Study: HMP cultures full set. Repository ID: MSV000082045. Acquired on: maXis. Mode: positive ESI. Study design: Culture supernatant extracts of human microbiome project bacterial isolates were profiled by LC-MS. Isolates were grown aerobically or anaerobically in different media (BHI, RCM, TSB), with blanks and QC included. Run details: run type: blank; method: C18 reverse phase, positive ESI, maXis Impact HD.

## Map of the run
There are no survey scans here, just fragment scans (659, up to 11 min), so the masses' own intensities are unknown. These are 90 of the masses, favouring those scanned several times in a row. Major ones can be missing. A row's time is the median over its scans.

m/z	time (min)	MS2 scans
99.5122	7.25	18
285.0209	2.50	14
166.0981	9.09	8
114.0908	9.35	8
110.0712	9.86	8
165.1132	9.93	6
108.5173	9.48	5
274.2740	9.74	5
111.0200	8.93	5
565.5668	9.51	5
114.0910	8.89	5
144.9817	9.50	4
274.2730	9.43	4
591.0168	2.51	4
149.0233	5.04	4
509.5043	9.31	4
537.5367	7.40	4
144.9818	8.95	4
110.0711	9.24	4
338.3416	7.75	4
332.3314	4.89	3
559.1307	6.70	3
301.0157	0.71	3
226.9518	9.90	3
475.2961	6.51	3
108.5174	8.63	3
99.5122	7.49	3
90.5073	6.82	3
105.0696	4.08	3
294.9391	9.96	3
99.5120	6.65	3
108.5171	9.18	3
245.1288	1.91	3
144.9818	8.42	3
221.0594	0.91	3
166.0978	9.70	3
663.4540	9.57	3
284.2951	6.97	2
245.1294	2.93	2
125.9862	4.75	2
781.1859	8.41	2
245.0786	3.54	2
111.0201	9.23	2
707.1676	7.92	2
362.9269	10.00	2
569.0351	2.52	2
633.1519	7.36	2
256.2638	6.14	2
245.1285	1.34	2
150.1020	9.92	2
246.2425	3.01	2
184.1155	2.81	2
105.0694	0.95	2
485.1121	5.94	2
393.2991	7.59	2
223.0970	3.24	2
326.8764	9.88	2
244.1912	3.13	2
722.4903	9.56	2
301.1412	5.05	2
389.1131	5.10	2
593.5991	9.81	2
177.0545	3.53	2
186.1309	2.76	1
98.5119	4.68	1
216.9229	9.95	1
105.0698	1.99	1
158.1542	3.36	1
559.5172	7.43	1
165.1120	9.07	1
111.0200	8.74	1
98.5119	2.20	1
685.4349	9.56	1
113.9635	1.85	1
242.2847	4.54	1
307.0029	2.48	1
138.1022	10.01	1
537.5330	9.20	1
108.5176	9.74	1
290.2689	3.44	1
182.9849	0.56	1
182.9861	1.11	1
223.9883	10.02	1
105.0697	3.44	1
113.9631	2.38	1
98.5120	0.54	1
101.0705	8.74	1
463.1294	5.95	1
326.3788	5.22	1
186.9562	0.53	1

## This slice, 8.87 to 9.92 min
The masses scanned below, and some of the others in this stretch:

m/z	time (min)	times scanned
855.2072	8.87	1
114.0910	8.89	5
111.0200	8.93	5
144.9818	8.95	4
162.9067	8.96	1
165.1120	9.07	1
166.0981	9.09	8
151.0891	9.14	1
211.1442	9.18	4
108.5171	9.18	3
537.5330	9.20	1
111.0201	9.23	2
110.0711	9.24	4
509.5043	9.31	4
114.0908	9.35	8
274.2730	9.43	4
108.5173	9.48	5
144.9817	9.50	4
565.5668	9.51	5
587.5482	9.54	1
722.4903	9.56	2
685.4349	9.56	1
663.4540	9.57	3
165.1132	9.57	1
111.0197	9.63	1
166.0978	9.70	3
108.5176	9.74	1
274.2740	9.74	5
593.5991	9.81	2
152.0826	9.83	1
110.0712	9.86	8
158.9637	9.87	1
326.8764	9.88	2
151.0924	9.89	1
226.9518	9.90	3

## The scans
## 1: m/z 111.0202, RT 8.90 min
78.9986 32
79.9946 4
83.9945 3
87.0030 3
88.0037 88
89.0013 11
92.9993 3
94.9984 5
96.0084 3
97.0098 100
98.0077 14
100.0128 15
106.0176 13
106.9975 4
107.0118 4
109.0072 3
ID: Best ion formula, uncertain: C2H8O3P+. This scan alone may not settle the call. Much of the strong signal is not assigned to this ion.

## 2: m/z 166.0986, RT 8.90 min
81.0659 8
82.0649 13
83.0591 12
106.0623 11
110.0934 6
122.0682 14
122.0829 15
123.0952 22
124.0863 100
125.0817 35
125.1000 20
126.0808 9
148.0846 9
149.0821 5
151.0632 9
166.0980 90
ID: Best ion formula, uncertain: C8H12N3O+. This scan alone may not settle the call. Confidence 0.58.
Fragment ions: m/z 82.0649 C5H8N+ (loss of C3H4N2O); m/z 83.0591 C4H7N2+ (loss of C4H5NO); m/z 122.0829 C7H10N2+•; m/z 124.0863 C6H10N3+ (loss of C2H2O); m/z 166.0980 precursor
Chance of each structure for C8H11N3O [M+H]+: 10% N-(4,6-dimethylpyrimidin-2-yl)acetamide, CC(=O)Nc1nc(C)cc(C)n1; 90% something else

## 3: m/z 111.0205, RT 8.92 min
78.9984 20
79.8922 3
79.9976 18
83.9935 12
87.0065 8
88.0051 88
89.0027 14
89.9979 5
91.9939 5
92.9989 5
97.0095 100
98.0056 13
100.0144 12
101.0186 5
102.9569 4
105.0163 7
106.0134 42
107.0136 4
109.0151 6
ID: Best ion formula, uncertain: C2H8O3P+. This scan alone may not settle the call. Much of the strong signal is not assigned to this ion.

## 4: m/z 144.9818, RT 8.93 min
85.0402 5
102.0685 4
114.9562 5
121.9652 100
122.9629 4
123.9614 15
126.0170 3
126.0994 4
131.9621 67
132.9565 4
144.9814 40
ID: Reads as inorganic or metal-containing ion. Confidence 0.80.

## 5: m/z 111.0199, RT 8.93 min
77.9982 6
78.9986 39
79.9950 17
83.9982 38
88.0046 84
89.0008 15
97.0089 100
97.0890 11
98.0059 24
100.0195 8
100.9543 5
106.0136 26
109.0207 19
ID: Best ion formula, uncertain: C2H8O3P+. This scan alone may not settle the call. Much of the strong signal is not assigned to this ion.

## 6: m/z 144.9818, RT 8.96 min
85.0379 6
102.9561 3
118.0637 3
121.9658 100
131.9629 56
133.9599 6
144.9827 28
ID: Reads as inorganic or metal-containing ion. Confidence 0.80.

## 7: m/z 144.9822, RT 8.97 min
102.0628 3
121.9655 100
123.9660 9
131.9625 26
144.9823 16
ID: Reads as inorganic or metal-containing ion. Confidence 0.80.

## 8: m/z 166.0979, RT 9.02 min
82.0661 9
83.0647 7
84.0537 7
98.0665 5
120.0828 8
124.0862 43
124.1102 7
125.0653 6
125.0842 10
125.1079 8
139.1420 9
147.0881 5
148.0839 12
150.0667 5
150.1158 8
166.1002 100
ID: Precursor loses C2H2O to 124.0862. Formula candidates: C8H12N3O+, score 0.56. The first would be C8H11N3O as [M+H]+. Assuming C8H12N3O+: assigned ions: 150.0667 C7H8N3O+, 124.0862 C6H10N3+, 82.0661 C5H8N+. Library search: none.

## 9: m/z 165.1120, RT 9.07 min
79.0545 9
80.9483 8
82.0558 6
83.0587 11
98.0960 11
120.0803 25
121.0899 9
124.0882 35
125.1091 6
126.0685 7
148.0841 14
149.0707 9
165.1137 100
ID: Best ion formula, uncertain: C8H13N4+. This spectrum alone may not be enough to confirm it.

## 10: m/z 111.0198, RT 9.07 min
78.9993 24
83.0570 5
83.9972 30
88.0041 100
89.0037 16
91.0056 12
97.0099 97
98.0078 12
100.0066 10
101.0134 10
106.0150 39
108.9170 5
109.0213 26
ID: The ion is C2H8O3P+. This scan alone may not settle the call. Much of the strong signal is not assigned to this ion.

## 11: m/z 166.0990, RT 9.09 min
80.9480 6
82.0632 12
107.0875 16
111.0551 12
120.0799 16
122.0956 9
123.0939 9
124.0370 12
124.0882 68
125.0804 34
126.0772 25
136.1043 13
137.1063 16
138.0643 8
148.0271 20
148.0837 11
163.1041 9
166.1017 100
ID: Precursor loses C2H2O to 124.0882, HNCO to 123.0939. Small ions: 111.0551 C5H7N2O+. Formula: undetermined. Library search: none.

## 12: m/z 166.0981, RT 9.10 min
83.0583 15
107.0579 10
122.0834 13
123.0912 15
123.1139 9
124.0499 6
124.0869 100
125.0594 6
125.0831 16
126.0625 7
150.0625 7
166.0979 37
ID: Likely formula C8H11N3O ([M+H]+, ion C8H12N3O+). This scan alone may not settle the call. Confidence 0.80.
Fragment ions: m/z 122.0834 C7H10N2+•; m/z 123.0912 C7H11N2+ (loss of HNCO); m/z 124.0499 C5H6N3O+ (loss of C3H6); m/z 124.0869 C6H10N3+ (loss of C2H2O); m/z 166.0979 precursor

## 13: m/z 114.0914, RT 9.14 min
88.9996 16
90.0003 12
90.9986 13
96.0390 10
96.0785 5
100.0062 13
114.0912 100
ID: The ion is C6H12NO+.

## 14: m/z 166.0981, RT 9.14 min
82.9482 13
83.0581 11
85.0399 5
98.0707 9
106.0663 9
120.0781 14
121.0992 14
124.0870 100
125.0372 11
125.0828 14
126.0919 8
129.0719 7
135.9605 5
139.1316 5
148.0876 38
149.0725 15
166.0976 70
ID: Likely formula C8H11N3O ([M+H]+, ion C8H12N3O+). This scan alone may not settle the call. Confidence 0.80.
Fragment ions: m/z 85.0399 C3H5N2O+ (loss of C5H7N); m/z 98.0707 C4H8N3+ (loss of C4H4O); m/z 124.0870 C6H10N3+ (loss of C2H2O); m/z 148.0876 C8H10N3+ (loss of H2O); m/z 166.0976 precursor

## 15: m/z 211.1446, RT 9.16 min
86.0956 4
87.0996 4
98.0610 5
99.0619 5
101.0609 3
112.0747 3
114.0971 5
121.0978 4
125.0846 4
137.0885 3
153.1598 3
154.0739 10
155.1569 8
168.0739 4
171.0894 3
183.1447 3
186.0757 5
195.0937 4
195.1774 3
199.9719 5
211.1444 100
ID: [M+H]+ of C11H18N2O2; a weak lead is Cyclo(proline-leucine), CC(C)CC1NC(=O)C2CCCN2C1=O or something close to it.

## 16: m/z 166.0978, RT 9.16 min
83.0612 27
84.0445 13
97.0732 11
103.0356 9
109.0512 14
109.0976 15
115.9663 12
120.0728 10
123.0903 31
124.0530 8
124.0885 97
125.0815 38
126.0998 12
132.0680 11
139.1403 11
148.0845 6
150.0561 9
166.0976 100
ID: The ion is C8H12N3O+. This scan alone may not settle the call.

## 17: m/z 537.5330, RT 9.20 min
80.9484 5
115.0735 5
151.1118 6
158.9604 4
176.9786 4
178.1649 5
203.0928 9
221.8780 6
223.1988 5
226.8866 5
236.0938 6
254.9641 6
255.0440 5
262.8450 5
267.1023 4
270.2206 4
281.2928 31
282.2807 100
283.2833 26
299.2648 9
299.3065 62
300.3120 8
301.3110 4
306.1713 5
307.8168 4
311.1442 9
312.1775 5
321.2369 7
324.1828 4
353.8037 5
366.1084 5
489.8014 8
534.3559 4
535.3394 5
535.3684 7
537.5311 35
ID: The ion is C34H69N2O2+. This scan alone may not settle the call.

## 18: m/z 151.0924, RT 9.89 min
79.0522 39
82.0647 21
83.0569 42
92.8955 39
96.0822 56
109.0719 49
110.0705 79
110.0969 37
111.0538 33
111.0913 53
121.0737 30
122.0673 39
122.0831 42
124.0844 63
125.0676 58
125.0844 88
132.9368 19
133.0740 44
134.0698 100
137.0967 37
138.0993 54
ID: Formula: undetermined. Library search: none.

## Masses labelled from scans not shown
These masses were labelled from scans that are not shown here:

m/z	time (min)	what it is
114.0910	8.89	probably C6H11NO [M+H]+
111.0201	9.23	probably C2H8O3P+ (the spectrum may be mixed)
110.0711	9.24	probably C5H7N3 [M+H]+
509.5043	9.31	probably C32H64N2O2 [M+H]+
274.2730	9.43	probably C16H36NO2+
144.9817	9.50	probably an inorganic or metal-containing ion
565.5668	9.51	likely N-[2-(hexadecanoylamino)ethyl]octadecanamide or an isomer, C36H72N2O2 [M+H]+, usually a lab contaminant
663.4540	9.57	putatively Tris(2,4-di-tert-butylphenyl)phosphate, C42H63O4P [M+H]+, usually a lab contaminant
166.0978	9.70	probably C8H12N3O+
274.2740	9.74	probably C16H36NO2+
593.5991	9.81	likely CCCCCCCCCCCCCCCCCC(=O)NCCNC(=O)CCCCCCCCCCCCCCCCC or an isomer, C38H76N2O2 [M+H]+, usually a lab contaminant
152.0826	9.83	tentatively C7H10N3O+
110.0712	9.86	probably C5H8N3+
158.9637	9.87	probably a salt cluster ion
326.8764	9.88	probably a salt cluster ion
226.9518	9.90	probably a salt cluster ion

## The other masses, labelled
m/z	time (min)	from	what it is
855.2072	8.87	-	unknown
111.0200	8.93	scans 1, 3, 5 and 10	tentatively C2H8O3P+ (the spectrum may be mixed)
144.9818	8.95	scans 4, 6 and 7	probably an inorganic or metal-containing ion
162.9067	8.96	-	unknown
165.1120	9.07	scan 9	tentatively C8H13N4+
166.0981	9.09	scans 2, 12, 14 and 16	probably C8H11N3O [M+H]+
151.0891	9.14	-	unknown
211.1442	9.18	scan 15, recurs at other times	tentatively Cyclo(proline-leucine) or an isomer, C11H18N2O2 [M+H]+ (perhaps background, or a peak's tail)
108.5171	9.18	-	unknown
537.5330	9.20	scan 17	probably C34H69N2O2+
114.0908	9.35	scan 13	probably C6H12NO+
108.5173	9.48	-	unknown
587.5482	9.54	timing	probably [M+Na]+ of the molecule that gives 565.5668 (likely N-[2-(hexadecanoylamino)ethyl]octadecanamide or an isomer), usually a lab contaminant
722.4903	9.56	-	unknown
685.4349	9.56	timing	probably [M+Na]+ of the molecule that gives 663.4540 (putatively Tris(2,4-di-tert-butylphenyl)phosphate), usually a lab contaminant
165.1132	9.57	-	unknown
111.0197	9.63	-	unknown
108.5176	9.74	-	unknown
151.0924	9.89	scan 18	unknown

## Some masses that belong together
- At 9.51 min, 2 masses probably come from one molecule, likely N-[2-(hexadecanoylamino)ethyl]octadecanamide or an isomer (C36H72N2O2), usually a lab contaminant: 565.5668 [M+H]+ and 587.5482 [M+Na]+.
- At 9.57 min, 2 masses probably come from one molecule, putatively Tris(2,4-di-tert-butylphenyl)phosphate (C42H63O4P), usually a lab contaminant: 663.4540 [M+H]+ and 685.4349 [M+Na]+.